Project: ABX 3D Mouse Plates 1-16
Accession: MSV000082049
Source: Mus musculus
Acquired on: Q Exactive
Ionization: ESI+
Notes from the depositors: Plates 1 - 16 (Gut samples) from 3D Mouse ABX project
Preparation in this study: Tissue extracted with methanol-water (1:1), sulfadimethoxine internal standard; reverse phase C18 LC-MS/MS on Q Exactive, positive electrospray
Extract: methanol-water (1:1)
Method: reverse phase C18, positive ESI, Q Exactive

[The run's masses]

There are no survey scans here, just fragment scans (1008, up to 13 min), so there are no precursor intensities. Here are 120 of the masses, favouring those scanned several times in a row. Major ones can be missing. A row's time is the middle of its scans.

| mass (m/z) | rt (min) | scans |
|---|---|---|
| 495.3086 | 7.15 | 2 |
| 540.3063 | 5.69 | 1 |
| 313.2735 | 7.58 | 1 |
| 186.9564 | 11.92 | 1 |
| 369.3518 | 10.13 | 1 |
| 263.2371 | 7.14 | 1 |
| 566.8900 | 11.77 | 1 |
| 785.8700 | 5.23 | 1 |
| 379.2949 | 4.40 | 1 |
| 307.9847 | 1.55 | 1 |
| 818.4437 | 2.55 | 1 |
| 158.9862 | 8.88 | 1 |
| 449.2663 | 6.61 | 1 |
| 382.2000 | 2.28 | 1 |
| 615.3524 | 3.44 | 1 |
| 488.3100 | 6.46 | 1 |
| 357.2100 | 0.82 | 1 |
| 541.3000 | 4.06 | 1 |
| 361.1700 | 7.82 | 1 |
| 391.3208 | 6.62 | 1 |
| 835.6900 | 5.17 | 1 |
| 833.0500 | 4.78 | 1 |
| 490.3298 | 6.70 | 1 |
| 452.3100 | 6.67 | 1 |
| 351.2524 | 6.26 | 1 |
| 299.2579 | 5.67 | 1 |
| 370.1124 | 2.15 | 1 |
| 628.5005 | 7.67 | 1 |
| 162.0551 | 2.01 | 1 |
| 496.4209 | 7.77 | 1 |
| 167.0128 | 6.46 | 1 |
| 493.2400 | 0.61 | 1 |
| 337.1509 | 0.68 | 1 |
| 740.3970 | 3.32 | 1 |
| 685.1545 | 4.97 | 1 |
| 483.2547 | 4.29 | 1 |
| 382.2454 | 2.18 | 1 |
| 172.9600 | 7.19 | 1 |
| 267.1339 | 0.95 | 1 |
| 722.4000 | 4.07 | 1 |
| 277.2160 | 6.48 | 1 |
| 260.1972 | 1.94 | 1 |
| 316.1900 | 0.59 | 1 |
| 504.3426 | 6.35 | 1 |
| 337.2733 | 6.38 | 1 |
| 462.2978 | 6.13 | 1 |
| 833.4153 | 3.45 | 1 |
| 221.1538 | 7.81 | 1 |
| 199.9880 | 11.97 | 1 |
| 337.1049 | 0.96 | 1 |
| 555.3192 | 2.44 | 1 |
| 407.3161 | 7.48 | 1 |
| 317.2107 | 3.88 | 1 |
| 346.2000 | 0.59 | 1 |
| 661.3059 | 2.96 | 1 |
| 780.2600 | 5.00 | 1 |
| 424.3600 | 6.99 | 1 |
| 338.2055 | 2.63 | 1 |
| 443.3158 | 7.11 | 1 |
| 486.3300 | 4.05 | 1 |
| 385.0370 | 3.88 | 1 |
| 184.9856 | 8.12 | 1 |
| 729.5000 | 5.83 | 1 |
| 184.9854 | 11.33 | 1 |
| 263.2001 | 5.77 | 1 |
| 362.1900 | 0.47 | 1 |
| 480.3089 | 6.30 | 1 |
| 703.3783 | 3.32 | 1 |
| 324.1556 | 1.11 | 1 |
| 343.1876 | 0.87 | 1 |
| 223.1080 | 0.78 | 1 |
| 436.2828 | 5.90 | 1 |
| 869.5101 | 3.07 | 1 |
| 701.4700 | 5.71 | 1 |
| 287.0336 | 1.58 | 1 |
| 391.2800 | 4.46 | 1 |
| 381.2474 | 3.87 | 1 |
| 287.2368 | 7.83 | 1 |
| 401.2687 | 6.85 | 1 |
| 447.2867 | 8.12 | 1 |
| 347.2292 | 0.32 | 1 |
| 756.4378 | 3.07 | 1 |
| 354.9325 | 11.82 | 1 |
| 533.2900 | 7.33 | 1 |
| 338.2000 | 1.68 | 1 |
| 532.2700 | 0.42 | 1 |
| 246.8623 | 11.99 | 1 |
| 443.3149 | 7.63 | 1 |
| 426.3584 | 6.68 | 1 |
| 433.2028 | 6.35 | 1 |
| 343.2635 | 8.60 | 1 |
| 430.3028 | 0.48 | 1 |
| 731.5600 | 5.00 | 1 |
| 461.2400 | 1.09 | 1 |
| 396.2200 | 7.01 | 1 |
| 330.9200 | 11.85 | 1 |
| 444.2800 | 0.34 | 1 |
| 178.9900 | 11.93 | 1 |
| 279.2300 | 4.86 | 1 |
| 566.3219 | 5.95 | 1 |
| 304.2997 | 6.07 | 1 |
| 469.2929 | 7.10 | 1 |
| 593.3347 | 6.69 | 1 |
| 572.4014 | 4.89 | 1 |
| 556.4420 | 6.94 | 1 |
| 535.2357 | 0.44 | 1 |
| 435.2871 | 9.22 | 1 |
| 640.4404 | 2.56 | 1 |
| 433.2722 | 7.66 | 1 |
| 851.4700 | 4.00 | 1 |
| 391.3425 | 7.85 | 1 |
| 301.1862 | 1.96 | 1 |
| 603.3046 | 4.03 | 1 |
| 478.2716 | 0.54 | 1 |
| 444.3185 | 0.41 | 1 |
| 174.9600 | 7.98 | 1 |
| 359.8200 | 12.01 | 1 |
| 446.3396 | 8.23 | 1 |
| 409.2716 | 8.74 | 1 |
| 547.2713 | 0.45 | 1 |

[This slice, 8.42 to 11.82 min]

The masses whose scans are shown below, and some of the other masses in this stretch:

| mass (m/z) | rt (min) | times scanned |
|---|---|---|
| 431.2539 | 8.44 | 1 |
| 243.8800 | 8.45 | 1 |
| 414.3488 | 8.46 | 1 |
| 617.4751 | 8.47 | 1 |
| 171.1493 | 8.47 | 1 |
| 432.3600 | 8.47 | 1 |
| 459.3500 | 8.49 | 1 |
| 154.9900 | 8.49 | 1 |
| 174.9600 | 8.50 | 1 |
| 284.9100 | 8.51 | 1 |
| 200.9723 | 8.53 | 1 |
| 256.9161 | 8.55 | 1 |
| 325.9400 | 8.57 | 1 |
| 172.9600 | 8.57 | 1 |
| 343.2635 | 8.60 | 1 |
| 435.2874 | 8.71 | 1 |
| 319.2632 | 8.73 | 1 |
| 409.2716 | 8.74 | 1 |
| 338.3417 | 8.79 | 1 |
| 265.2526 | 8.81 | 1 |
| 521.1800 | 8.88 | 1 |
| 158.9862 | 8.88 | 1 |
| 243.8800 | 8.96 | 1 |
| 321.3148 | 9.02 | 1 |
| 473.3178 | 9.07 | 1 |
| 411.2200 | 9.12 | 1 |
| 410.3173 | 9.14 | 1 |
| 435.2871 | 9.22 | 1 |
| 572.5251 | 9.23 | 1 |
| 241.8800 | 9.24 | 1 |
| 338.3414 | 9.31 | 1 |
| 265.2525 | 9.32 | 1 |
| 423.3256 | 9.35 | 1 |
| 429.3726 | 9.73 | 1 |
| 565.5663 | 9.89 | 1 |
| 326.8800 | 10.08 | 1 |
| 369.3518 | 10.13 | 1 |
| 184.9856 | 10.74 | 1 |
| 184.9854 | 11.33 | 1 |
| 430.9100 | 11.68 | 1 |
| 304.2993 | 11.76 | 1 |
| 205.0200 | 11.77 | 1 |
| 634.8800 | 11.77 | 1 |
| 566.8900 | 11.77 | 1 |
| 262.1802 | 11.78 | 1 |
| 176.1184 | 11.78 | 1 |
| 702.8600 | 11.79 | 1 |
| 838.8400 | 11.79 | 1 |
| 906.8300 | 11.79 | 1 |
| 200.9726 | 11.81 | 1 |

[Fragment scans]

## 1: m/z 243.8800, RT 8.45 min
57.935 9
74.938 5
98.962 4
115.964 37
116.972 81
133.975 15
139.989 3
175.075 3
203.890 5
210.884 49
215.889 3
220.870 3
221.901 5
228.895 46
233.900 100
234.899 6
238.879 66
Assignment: Reads as inorganic or metal-containing ion. (p = 0.80)

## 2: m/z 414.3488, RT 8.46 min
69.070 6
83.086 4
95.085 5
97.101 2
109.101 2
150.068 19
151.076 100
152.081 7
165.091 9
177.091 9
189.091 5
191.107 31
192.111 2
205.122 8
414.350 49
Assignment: By mass alone: 95.085 C7H11+, 69.070 C5H9+.

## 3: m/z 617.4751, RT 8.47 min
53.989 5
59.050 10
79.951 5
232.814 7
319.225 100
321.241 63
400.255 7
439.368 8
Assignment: Ion C36H66NaO6+, likely [M+Na]+ of C36H66O6; structure open. (p = 0.74).
Peaks:
59.050 C3H7O+
319.225 C18H32NaO3+
321.241 C18H34NaO3+

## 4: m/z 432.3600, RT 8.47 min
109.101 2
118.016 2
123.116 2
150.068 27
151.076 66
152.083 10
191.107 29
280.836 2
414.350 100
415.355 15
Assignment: Losses from the precursor: H2O to 414.350. Formula candidates: C26H46N3O2+, score 0.53. If right, neutral C26H45N3O2, [M+H]+. If C26H46N3O2+: peaks explained: 414.350 C26H44N3O+, 191.107 C12H15O2+, 152.083 C7H10N3O+, 151.076 C9H11O2+.

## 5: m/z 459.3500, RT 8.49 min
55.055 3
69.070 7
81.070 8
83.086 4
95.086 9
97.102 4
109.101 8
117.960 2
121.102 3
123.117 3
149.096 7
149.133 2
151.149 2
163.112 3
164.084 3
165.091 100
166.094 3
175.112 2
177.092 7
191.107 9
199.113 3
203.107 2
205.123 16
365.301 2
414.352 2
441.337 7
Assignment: Formula candidates: C26H51O4S+, score 0.74. If right, neutral C26H50O4S, [M+H]+. If C26H51O4S+: fragment formulas: 205.123 C13H17O2+, 191.107 C12H15O2+, 177.092 C11H13O2+, 165.091 C10H13O2+, 149.096 C10H13O+, 109.101 C8H13+, 95.086 C7H11+, 81.070 C6H9+, 69.070 C5H9+.

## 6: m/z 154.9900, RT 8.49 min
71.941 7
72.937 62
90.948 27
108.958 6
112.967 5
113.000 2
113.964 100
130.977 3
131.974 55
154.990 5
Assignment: Reads as inorganic or metal-containing ion. (p = 0.80)

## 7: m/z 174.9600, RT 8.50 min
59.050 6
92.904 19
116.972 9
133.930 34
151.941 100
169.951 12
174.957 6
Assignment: Reads as inorganic or metal-containing ion. (p = 0.80)

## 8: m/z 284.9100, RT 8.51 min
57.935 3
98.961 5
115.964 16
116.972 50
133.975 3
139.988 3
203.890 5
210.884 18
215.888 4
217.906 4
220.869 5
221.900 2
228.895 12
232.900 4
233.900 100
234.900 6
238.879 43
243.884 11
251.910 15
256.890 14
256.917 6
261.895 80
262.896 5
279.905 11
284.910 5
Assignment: Reads as inorganic or metal-containing ion. (p = 0.80)

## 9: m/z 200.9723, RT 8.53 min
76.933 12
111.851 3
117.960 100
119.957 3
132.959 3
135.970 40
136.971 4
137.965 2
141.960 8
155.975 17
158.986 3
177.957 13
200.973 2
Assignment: Reads as inorganic or metal-containing ion. (p = 0.80)

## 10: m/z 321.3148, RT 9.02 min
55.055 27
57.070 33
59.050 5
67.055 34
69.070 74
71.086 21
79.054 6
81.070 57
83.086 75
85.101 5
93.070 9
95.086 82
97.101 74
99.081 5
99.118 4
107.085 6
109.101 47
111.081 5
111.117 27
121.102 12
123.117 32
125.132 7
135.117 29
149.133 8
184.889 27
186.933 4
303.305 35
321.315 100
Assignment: Ion formula C22H41O+; adduct and structure open. (p = 1.00). Likely class: Fatty Acyls.
Peaks:
55.055 C4H7+
57.070 C4H9+
59.050 C3H7O+
67.055 C5H7+
69.070 C5H9+
71.086 C5H11+
79.054 C6H7+
81.070 C6H9+
83.086 C6H11+
85.101 C6H13+
93.070 C7H9+
95.086 C7H11+
97.101 C7H13+
99.081 C6H11O+
99.118 C7H15+
107.085 C8H11+
109.101 C8H13+
111.081 C7H11O+
111.117 C8H15+
121.102 C9H13+
123.117 C9H15+
125.132 C9H17+
135.117 C10H15+
149.133 C11H17+
303.305 C22H39+ loss of H2O
321.315 C22H41O+ (precursor)

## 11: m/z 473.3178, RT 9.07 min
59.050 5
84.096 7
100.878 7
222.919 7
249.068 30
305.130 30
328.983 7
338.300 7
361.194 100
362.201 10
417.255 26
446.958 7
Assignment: Ion C29H46O3P+, likely [M+H]+ of C29H45O3P; structure open. (p = 0.91). Likely class: Benzene and substituted derivatives.
Possible structures for C29H45O3P [M+H]+ (probability):
0.25 CC(C)(C)c1ccc(OP(C)(=O)Oc2ccc(C(C)(C)C)cc2C(C)(C)C)c(C(C)(C)C)c1
0.14 bis(2,4-ditert-butylphenyl) methyl phosphite, COP(Oc1ccc(C(C)(C)C)cc1C(C)(C)C)Oc1ccc(C(C)(C)C)cc1C(C)(C)C
0.11 Cc1cc(C(C)(C)C)c(OP(O)Oc2ccc(C(C)(C)C)cc2C(C)(C)C)c(C(C)(C)C)c1
0.50 none of these
Peaks:
249.068 C13H14O3P+
305.130 C17H22O3P+
361.194 C21H30O3P+
417.255 C25H38O3P+ loss of C4H8

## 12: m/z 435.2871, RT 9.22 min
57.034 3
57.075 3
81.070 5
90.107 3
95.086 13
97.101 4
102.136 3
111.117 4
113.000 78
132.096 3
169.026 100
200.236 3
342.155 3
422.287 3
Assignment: Ion C22H44O6P+, likely [M+H]+ of C22H43O6P; structure open. (p = 0.95).
Possible structures for C22H43O6P [M+H]+ (probability):
0.15 CCCCCCCCC=CCCCCCCC=COCC(O)COP(=O)(O)OC (in silico)
0.85 none of these
Peaks:
81.070 C6H9+
95.086 C7H11+
97.101 C7H13+
113.000 CH6O4P+
169.026 C4H10O5P+

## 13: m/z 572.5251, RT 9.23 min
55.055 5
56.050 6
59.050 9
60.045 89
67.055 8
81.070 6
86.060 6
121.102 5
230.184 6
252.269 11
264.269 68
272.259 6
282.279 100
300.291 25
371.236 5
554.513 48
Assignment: Ion C34H70NO5+, likely [M+H]+ of C34H69NO5; structure open. (p = 0.97). Likely class: Sphingolipids.
Peaks:
55.055 C4H7+
56.050 C3H6N+
59.050 C3H7O+
60.045 C2H6NO+
67.055 C5H7+
81.070 C6H9+
86.060 C4H8NO+
121.102 C9H13+
252.269 C17H34N+
264.269 C18H34N+
272.259 C16H34NO2+
282.279 C18H36NO+
300.291 C18H38NO2+
554.513 C34H68NO4+ loss of H2O

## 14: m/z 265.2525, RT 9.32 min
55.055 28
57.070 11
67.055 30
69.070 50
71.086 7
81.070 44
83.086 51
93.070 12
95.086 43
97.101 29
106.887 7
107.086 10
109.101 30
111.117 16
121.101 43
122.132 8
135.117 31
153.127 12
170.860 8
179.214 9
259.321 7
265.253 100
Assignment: Ion formula C18H33O+; adduct and structure open. (p = 1.00). Likely class: Fatty Acyls.
Peaks:
55.055 C4H7+
57.070 C4H9+
67.055 C5H7+
69.070 C5H9+
71.086 C5H11+
81.070 C6H9+
83.086 C6H11+
93.070 C7H9+
95.086 C7H11+
97.101 C7H13+
107.086 C8H11+
109.101 C8H13+
111.117 C8H15+
121.101 C9H13+
135.117 C10H15+
153.127 C10H17O+
265.253 C18H33O+ (precursor)

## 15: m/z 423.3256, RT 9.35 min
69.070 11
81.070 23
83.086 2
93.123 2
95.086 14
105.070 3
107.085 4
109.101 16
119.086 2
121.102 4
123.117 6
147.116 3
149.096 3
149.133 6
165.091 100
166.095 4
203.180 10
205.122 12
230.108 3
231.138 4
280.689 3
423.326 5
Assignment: Ion formula C29H43O2+; adduct and structure open. (p = 1.00). Likely class: Prenol lipids.
Possible structures (probability):
0.22 CC(C)=CCCC(C)=CC=CC(C)=CCCC1(C)CCc2c(C)c(O)c(C)c(C)c2O1 as [M+H]+
0.21 Vatiquinone, CC(C)=CCCC(C)=CCCC(C)=CCCC(C)(O)CCC1=C(C)C(=O)C(C)=C(C)C1=O as [M+H-H2O]+
0.57 none of these
Peaks:
69.070 C5H9+
81.070 C6H9+
95.086 C7H11+
109.101 C8H13+
123.117 C9H15+
149.133 C11H17+
165.091 C10H13O2+
203.180 C15H23+
205.122 C13H17O2+
423.326 C29H43O2+ (precursor)

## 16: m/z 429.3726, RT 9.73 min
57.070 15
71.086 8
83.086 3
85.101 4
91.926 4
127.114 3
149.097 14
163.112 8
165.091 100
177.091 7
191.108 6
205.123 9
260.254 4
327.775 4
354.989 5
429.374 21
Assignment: Ion formula C29H49O2+; adduct and structure open. (p = 0.98). Likely class: Prenol lipids.
Peaks:
57.070 C4H9+
71.086 C5H11+
85.101 C6H13+
149.097 C10H13O+
163.112 C11H15O+
165.091 C10H13O2+
177.091 C11H13O2+
205.123 C13H17O2+
429.374 C29H49O2+ (precursor)

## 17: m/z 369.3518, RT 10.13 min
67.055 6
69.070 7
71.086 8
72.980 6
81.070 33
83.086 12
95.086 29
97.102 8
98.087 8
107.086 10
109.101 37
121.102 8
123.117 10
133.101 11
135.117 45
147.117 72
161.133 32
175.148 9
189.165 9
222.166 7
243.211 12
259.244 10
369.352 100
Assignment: Ion formula C27H45+; adduct and structure open. (p = 1.00). Likely class: Steroids and steroid derivatives.
Peaks:
67.055 C5H7+
69.070 C5H9+
71.086 C5H11+
81.070 C6H9+
83.086 C6H11+
95.086 C7H11+
97.102 C7H13+
107.086 C8H11+
109.101 C8H13+
121.102 C9H13+
123.117 C9H15+
133.101 C10H13+
135.117 C10H15+
147.117 C11H15+
161.133 C12H17+
175.148 C13H19+
189.165 C14H21+
243.211 C18H27+
369.352 C27H45+ (precursor)

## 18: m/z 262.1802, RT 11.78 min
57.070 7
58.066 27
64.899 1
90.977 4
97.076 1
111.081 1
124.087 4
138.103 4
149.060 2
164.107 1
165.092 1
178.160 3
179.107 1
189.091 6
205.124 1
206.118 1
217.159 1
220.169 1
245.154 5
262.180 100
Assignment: Ion formula C16H24NO2+; adduct and structure open. (p = 1.00).
Peaks:
57.070 C4H9+
58.066 C3H8N+
149.060 C9H9O2+
164.107 C10H14NO+ loss of C6H10O
178.160 C12H20N+ loss of C4H4O2
179.107 C11H15O2+ loss of C5H9N
189.091 C12H13O2+ loss of C4H11N
220.169 C14H22NO+ loss of C2H2O
245.154 C16H21O2+ loss of NH3
262.180 C16H24NO2+ (precursor)

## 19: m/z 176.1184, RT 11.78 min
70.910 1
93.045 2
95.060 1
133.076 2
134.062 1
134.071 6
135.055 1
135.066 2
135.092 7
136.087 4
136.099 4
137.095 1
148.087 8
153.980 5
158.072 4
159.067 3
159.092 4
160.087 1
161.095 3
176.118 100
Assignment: Ion formula C10H14N3+; adduct and structure open. (p = 0.98).
Peaks:
93.045 C5H5N2+ loss of C5H9N
95.060 C5H7N2+ loss of C5H7N
133.076 C8H9N2+ loss of C2H5N
134.071 C7H8N3+ loss of C3H6
135.092 C8H11N2+ loss of C2H3N
136.087 C7H10N3+ loss of C3H4
136.099 C8H12N2+•
148.087 C8H10N3+ loss of C2H4
159.092 C10H11N2+ loss of NH3
160.087 C9H10N3+ loss of CH4
161.095 C9H11N3+•
176.118 C10H14N3+ (precursor)

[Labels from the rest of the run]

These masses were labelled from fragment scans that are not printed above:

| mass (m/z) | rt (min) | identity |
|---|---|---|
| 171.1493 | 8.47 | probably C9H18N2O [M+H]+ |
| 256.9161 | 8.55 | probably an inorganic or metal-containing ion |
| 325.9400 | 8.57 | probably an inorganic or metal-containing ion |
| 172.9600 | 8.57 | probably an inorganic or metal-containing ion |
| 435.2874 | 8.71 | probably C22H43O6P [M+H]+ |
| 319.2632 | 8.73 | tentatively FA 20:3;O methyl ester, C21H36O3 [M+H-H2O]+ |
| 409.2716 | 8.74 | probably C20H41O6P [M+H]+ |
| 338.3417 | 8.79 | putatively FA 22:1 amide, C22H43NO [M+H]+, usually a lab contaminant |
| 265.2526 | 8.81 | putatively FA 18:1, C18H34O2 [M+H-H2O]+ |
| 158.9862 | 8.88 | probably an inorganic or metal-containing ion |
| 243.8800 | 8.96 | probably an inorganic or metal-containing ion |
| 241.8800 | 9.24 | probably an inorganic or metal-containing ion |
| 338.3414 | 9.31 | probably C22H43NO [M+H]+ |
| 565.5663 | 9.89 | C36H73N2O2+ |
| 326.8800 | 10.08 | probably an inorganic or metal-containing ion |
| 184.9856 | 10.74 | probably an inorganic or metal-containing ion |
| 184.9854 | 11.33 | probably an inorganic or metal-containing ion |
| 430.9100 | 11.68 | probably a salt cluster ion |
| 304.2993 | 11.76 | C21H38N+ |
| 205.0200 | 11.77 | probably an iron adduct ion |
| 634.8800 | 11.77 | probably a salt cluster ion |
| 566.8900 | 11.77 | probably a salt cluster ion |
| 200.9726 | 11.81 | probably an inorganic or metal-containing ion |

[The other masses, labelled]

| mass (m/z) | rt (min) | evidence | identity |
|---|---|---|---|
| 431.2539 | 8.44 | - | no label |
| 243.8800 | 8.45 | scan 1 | probably an inorganic or metal-containing ion |
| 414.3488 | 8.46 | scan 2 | no label |
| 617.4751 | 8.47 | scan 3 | probably C36H66O6 [M+Na]+ |
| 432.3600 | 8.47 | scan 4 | no label |
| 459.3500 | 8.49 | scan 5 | no label |
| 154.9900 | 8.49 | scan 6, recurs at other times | probably an inorganic or metal-containing ion (perhaps background, or a peak's tail) |
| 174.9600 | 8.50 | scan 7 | probably an inorganic or metal-containing ion |
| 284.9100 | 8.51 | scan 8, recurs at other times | probably an inorganic or metal-containing ion (perhaps background, or a peak's tail) |
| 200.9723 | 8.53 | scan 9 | probably an inorganic or metal-containing ion |
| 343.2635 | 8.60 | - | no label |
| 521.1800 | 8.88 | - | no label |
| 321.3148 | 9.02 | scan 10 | C22H41O+ |
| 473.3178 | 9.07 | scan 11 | probably C29H45O3P [M+H]+ |
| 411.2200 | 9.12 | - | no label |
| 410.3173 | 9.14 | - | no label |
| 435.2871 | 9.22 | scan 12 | probably C22H43O6P [M+H]+ |
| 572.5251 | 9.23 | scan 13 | probably C34H69NO5 [M+H]+ |
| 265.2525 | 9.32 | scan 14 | C18H33O+ |
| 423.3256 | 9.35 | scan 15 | C29H43O2+ |
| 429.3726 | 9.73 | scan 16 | C29H49O2+ |
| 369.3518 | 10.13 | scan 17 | C27H45+ |
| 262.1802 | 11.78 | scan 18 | C16H24NO2+ |
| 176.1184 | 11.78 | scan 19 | C10H14N3+ |
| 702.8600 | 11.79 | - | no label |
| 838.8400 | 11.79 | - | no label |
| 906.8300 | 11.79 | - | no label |